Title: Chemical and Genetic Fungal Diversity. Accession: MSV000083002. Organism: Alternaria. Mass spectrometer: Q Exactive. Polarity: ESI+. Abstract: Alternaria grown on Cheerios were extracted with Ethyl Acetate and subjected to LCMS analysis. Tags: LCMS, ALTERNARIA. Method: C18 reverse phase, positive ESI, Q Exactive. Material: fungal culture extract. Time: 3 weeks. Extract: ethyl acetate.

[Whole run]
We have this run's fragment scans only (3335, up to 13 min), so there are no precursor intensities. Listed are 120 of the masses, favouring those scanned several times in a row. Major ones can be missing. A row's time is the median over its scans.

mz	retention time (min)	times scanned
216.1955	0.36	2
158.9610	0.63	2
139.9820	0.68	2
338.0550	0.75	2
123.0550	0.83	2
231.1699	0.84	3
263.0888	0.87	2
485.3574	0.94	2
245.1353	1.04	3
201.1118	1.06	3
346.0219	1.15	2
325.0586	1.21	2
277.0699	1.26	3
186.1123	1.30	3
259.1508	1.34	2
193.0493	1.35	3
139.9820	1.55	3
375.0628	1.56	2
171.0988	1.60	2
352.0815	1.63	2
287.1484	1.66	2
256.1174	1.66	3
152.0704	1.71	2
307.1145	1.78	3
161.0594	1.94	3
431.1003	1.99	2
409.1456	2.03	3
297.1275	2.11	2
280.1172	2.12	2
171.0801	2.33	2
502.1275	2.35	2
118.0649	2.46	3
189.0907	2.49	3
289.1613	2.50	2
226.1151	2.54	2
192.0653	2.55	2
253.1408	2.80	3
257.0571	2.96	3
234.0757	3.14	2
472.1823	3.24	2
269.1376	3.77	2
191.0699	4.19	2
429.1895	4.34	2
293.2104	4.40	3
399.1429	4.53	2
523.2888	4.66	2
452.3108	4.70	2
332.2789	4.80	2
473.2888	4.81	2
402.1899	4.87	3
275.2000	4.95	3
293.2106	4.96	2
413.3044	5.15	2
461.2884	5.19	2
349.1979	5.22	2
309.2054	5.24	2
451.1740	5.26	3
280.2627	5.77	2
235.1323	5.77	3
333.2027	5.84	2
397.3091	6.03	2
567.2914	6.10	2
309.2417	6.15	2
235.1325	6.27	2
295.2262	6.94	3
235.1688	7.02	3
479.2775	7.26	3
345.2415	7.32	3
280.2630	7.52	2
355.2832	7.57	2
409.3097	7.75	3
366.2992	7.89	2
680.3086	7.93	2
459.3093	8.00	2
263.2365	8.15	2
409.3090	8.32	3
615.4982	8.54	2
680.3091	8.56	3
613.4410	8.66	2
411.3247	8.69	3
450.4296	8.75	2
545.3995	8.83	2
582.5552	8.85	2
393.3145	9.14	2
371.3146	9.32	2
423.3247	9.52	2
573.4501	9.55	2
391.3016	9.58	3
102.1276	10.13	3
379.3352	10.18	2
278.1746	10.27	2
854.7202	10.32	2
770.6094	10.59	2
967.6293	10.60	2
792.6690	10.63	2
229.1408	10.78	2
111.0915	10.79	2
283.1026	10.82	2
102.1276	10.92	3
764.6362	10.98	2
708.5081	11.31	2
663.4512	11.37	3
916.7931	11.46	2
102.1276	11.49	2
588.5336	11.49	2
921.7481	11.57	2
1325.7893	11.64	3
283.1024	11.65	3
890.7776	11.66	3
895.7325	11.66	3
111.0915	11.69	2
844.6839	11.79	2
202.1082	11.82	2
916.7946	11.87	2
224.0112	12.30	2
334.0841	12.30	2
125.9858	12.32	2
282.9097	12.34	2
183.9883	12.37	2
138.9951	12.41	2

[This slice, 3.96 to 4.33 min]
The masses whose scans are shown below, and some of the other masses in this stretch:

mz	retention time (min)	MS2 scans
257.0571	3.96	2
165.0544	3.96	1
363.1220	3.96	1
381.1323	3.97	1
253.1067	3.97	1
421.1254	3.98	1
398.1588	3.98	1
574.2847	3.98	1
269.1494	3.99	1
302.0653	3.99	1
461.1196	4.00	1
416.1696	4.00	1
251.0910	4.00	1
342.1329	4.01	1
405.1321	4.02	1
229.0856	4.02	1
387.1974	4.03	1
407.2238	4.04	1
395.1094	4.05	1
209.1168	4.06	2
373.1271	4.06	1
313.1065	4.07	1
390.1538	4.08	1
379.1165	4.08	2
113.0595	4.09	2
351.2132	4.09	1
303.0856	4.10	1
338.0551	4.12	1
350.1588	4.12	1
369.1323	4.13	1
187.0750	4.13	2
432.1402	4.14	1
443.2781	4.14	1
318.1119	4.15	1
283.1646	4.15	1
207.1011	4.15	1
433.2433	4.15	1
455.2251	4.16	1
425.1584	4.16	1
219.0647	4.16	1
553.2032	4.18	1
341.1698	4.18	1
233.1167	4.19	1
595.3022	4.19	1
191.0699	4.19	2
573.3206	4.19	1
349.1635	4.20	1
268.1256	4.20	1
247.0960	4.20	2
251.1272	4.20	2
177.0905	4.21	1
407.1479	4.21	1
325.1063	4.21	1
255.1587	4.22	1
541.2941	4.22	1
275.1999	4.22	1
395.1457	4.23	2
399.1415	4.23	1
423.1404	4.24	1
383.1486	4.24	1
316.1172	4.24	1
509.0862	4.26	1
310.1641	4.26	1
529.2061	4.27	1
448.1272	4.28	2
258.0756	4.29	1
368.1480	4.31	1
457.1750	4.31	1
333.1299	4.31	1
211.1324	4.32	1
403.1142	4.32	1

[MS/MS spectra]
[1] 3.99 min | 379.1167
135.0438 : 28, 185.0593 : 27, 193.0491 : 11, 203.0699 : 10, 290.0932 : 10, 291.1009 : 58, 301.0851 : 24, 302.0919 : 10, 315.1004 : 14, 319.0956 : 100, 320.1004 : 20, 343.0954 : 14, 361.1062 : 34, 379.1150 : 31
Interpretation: Fragments: 361.1062 C22H17O5+, 319.0956 C20H15O4+, 291.1009 C19H15O3+, 135.0438 C8H7O2+. The ion is C22H19O6+. Estimated probability 1.00.

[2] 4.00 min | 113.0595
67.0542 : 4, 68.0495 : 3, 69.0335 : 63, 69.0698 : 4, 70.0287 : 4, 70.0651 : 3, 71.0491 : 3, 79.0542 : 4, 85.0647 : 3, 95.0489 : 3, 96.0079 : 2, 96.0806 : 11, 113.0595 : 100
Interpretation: [M+H-H2O]+ of C6H10O3; best candidate, uncertain: (Hydroxyethyl)methacrylate, C=C(C)C(=O)OCCO. Estimated probability 0.67.
Structure candidates for C6H10O3 [M+H-H2O]+, most likely first:
67% (Hydroxyethyl)methacrylate, C=C(C)C(=O)OCCO
33% something else

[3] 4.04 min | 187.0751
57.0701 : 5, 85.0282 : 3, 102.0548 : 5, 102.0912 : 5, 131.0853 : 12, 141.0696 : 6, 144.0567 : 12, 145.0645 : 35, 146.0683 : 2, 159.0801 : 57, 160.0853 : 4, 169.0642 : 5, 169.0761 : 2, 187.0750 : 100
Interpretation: The ion is C12H11O2+. Estimated probability 1.00.

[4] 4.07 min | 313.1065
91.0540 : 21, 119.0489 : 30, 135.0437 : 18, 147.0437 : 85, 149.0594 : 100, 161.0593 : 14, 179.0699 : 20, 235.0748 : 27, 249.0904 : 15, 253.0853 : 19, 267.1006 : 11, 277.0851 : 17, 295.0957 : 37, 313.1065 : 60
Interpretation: The ion is C18H17O5+. Estimated probability 1.00.

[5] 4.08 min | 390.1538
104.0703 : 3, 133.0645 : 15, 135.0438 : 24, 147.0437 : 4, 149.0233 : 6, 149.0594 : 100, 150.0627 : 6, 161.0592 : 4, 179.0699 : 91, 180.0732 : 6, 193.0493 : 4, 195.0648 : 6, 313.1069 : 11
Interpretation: The ion is C20H24NO7+. Estimated probability 1.00.

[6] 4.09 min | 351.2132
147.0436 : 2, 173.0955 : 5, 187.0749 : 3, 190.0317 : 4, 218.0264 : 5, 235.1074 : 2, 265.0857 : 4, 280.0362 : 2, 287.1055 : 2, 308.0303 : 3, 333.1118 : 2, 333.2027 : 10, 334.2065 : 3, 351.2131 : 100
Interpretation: Losses from the precursor: H2O to 333.2027. The ion is C18H32NaO5+. A better scan would help confirm this.

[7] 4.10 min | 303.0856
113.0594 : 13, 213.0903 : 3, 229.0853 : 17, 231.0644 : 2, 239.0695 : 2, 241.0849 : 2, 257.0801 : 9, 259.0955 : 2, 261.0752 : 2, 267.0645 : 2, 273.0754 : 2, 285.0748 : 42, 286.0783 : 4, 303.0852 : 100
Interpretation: C16H15O6+; most likely C16H14O6 as [M+H]+. No structure assigned. Estimated probability 0.93.

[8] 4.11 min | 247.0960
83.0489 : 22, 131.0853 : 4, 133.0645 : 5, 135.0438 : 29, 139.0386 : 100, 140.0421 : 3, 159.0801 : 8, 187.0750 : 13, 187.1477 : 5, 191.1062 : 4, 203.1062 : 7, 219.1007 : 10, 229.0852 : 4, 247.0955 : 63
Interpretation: The ion is C14H15O4+. Estimated probability 1.00.

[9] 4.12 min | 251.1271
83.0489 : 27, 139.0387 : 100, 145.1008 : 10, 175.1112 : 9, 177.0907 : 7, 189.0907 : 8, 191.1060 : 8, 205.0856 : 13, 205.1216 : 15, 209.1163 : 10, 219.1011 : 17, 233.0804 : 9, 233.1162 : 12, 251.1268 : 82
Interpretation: The ion is C14H19O4+. Estimated probability 1.00.

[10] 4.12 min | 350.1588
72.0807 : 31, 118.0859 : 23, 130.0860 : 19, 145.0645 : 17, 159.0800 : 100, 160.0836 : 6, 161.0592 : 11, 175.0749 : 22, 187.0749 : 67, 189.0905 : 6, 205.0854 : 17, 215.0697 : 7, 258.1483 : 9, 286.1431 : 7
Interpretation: C18H24NO6+; most likely C18H23NO6 as [M+H]+. No structure assigned. Estimated probability 0.85. Likely class: Carboxylic acids and derivatives.

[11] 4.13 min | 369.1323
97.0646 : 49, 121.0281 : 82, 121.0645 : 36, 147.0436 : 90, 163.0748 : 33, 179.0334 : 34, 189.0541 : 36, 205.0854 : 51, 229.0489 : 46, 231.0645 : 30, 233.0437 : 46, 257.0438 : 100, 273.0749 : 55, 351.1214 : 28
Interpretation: Assigned ions: 273.0749 C15H13O5+, 257.0438 C14H9O5+, 205.0854 C12H13O3+, 147.0436 C9H7O2+, 121.0281 C7H5O2+, 97.0646 C6H9O+. C21H21O6+; most likely C21H20O6 as [M+H]+. No structure assigned. Estimated probability 0.93.

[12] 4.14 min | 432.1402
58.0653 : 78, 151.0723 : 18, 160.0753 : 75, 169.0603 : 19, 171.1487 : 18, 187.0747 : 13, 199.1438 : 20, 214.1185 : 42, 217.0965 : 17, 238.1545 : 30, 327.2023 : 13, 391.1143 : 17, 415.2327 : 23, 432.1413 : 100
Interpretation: Low-mass fragments fit 171.1487 C9H19N2O+, 169.0603 C7H9N2O3+, 58.0653 C3H8N+. Ranked ion formulas (unconfirmed): C21H26N3O3S2+ 0.53. The first would be C21H25N3O3S2 as [M+H]+.

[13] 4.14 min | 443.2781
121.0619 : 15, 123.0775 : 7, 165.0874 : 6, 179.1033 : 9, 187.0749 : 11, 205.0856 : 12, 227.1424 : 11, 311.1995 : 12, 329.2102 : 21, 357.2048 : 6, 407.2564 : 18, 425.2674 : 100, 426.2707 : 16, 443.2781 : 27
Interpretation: Peaks explained: 425.2674 C27H37O4+, 329.2102 C21H29O3+. The ion is C27H39O5+. Estimated probability 1.00.

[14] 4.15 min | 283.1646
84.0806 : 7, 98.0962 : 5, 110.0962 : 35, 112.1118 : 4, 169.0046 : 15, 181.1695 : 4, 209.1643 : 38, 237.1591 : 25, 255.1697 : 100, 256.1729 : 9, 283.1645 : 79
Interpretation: C14H23N2O4+; most likely C14H22N2O4 as [M+H]+. No structure assigned. Estimated probability 0.86.

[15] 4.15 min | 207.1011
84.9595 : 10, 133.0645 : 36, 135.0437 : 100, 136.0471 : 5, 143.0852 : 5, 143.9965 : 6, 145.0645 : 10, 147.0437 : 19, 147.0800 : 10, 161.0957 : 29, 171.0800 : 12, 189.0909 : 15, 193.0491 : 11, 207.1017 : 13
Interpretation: Fragments: 189.0909 C12H13O2+, 171.0800 C12H11O+, 161.0957 C11H13O+, 147.0437 C9H7O2+, 135.0437 C8H7O2+, 133.0645 C9H9O+. Level 3: related to the [M+H]+ ion of 8-hydroxy-3-[(2S)-2-hydroxypropyl]-6-methoxyisochromen-1-one, COc1cc(O)c2c(=O)oc(CC(C)O)cc2c1, with -CO2 (-43.9898 Da). That gives C12H14O3 ([M+H]+). The scaffold is a hypothesis.

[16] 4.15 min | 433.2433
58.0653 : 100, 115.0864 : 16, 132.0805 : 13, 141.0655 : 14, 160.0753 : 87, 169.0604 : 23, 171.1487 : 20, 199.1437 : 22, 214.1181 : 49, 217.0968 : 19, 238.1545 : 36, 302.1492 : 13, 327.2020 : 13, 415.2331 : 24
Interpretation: Losses from the precursor: H2O to 415.2331. Tentatively CC(C)CC1NC(=O)C(C)N(C)C(=O)CNC(=O)C(C(O)c2ccccc2)N(C)C1=O or a related isomer (C22H32N4O5, [M+H]+). Estimated probability 0.66. Likely class: Carboxylic acids and derivatives.

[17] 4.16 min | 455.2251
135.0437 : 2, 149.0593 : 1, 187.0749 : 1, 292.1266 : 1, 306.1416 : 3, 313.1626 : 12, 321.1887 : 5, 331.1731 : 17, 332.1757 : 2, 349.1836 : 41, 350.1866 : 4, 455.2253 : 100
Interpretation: Comes out with scan 16, and the two masses fit one molecule, C22H32N4O5, as [M+H]+ there and [M+Na]+ here. Tentatively CC(C)CC1NC(=O)C(C)N(C)C(=O)CNC(=O)C(C(O)c2ccccc2)N(C)C1=O or a related isomer (C22H32N4O5, [M+Na]+). Estimated probability 0.51.

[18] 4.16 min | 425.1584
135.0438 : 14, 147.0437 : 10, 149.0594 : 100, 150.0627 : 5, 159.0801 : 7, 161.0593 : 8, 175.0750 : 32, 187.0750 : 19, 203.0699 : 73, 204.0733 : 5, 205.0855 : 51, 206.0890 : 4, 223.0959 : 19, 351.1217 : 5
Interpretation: The ion is C24H25O7+. Estimated probability 0.95.

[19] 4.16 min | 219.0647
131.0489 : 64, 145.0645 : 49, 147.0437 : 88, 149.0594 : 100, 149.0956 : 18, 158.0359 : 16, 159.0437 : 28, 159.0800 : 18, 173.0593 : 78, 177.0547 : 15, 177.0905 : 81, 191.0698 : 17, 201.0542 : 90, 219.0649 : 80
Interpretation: The ion is C12H11O4+. Estimated probability 1.00.

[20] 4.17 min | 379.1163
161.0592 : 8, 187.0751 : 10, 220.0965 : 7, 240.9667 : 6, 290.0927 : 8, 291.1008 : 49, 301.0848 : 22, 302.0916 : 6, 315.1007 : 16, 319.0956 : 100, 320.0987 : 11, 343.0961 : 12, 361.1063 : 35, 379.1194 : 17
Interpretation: The ion is C22H19O6+. Estimated probability 1.00.

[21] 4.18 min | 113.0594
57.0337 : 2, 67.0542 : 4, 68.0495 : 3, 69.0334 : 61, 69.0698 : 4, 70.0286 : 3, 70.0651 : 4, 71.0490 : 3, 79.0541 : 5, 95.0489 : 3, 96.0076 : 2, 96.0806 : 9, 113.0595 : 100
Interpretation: The ion is C6H9O2+. May be an in-source fragment. Estimated probability 1.00.

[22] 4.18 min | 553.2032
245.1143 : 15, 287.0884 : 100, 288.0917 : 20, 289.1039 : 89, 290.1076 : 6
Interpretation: C28H34NaO10+; most likely C28H34O10 as [M+Na]+. No structure assigned. Estimated probability 0.90.

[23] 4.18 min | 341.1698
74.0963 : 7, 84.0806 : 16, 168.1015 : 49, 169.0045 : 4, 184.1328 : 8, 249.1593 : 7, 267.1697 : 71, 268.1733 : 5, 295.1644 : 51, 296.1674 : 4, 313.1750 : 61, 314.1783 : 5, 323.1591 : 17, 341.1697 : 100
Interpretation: Assigned product ions: 313.1750 C15H25N2O5+, 267.1697 C14H23N2O3+. C16H25N2O6+; most likely C16H24N2O6 as [M+H]+. No structure assigned. Estimated probability 0.87.

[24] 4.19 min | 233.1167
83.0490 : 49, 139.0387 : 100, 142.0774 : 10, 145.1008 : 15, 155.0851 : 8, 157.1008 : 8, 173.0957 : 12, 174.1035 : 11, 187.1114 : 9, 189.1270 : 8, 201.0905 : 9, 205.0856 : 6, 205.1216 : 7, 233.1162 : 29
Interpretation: The ion is C14H17O3+. May be an in-source fragment. Estimated probability 1.00.

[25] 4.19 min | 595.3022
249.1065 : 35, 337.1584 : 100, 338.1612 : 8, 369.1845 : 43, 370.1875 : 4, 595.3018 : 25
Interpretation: Ion formula probably C36H44NaO6+. This ion alone may not settle the call. Estimated probability 0.62.

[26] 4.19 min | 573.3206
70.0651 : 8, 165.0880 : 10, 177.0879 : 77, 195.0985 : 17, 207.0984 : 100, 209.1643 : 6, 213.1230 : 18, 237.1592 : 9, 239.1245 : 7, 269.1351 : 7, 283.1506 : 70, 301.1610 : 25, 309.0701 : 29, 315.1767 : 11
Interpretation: Low-mass fragments fit 70.0651 C4H8N+.

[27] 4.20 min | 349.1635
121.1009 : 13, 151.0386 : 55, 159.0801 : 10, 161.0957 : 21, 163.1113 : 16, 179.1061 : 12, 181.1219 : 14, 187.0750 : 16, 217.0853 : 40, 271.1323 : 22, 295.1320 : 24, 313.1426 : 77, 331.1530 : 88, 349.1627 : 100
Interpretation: Fragment formulas: 331.1530 C19H23O5+, 313.1426 C19H21O4+. C19H25O6+; most likely C19H24O6 as [M+H]+. No structure assigned. Estimated probability 0.79.

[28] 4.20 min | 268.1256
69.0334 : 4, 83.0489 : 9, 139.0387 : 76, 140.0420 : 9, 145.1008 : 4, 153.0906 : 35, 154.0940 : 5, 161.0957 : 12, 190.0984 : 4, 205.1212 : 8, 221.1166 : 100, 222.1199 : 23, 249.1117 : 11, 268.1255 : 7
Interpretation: Low-mass fragments fit 83.0489 C5H7O+.

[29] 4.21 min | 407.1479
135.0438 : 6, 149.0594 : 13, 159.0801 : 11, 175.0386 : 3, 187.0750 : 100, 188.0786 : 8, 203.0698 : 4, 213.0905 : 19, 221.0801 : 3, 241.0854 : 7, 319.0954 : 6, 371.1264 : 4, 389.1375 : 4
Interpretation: C24H23O6+; most likely C24H22O6 as [M+H]+. No structure assigned. Estimated probability 0.91.

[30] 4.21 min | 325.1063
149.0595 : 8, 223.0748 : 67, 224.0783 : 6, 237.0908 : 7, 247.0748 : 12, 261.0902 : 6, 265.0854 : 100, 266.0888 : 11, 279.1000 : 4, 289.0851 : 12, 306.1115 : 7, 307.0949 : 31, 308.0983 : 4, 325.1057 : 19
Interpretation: The ion is C19H17O5+. Estimated probability 1.00.

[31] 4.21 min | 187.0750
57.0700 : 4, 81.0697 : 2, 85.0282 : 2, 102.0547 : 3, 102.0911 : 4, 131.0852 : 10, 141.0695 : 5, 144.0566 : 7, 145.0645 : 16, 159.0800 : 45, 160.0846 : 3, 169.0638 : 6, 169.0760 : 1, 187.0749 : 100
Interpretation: The ion is C12H11O2+. Estimated probability 1.00.

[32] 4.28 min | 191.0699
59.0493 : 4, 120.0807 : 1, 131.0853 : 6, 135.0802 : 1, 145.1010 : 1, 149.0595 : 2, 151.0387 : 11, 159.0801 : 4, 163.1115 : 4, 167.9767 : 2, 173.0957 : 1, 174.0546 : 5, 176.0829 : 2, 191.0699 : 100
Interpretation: Losses from the precursor: C2H2O to 149.0595. Low-mass fragments fit 135.0802 C9H11O+, 131.0853 C10H11+, 59.0493 C3H7O+.

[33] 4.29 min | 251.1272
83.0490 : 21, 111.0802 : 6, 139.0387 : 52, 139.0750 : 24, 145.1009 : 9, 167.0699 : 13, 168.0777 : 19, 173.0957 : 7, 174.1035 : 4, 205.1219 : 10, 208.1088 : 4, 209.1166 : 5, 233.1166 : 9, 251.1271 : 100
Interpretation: C14H19O4+; most likely C14H18O4 as [M+H]+. No structure assigned. Estimated probability 0.91. Likely class: Pyrans.

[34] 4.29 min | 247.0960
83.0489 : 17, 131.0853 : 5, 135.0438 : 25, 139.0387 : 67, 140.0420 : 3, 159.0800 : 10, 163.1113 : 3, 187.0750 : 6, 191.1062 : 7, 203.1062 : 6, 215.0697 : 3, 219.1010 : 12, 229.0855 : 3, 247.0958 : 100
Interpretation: Peaks explained: 219.1010 C13H15O3+, 191.1062 C12H15O2+, 159.0800 C11H11O+, 139.0387 C7H7O3+, 135.0438 C8H7O2+, 83.0489 C5H7O+. The ion is C14H15O4+. Estimated probability 1.00.

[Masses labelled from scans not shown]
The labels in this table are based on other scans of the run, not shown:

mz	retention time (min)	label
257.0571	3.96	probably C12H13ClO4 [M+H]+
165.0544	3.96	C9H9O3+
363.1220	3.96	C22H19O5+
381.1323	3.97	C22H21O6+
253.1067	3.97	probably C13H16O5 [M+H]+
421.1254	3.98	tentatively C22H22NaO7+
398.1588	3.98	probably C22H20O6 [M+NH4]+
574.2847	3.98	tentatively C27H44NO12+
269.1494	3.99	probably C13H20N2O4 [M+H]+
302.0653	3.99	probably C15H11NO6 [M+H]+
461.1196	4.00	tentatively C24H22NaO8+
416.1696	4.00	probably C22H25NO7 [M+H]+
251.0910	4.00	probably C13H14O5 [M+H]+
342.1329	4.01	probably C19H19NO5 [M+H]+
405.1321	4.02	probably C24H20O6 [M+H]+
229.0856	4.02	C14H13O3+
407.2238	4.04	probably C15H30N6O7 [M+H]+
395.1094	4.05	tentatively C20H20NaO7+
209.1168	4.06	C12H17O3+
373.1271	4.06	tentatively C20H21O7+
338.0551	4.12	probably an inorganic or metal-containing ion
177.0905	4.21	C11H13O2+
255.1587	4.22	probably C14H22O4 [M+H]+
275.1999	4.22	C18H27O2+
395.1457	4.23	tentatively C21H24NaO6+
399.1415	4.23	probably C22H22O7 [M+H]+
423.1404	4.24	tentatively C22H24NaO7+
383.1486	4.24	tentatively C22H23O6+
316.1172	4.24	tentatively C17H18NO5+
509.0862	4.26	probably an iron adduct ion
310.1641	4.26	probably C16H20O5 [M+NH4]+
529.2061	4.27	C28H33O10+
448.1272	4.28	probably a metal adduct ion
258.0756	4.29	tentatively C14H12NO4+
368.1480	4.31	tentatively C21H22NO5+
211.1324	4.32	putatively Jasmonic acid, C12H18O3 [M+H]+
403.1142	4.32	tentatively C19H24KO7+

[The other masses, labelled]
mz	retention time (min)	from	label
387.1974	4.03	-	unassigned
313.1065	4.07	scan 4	C18H17O5+
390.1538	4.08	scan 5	C20H24NO7+
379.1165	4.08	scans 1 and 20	C22H19O6+
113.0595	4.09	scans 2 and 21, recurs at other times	tentatively (Hydroxyethyl)methacrylate, C6H10O3 [M+H-H2O]+, usually a lab contaminant (perhaps background, or a peak's tail)
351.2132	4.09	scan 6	probably C18H32NaO5+
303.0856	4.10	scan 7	probably C16H14O6 [M+H]+
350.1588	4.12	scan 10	probably C18H23NO6 [M+H]+
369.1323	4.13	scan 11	probably C21H20O6 [M+H]+
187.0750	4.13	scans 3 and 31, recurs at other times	C12H11O2+ (perhaps background, or a peak's tail)
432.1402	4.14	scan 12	unassigned
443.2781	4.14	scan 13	C27H39O5+
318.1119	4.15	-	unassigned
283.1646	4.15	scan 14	probably C14H22N2O4 [M+H]+
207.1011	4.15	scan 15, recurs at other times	probably C12H14O3 [M+H]+ (perhaps background, or a peak's tail)
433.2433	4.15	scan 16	tentatively CC(C)CC1NC(=O)C(C)N(C)C(=O)CNC(=O)C(C(O)c2ccccc2)N(C)C1=O or an isomer, C22H32N4O5 [M+H]+
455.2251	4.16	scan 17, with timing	probably [M+Na]+ of the molecule that gives 433.2433 (C22H32N4O5)
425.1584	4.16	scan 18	C24H25O7+
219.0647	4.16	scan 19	C12H11O4+
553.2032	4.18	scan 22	probably C28H34O10 [M+Na]+
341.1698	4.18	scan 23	probably C16H24N2O6 [M+H]+
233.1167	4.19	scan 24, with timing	probably [M+H-H2O]+ of the molecule that gives 251.1272 (C14H18O4)
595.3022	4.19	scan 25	tentatively C36H44NaO6+
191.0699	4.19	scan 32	unassigned
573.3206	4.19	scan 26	unassigned
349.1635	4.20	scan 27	probably C19H24O6 [M+H]+
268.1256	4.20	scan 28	unassigned
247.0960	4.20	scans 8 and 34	C14H15O4+
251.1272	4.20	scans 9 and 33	probably C14H18O4 [M+H]+
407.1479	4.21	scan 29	probably C24H22O6 [M+H]+
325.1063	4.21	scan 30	C19H17O5+
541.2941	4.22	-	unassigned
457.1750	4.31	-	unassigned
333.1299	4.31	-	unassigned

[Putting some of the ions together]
- At 4.15 min, 2 masses probably come from one molecule, tentatively CC(C)CC1NC(=O)C(C)N(C)C(=O)CNC(=O)C(C(O)c2ccccc2)N(C)C1=O or an isomer (C22H32N4O5): 433.2433 [M+H]+ and 455.2251 [M+Na]+.
- At 4.20 min, 2 masses probably come from one molecule, C14H18O4: 251.1272 [M+H]+ and 233.1167 [M+H-H2O]+.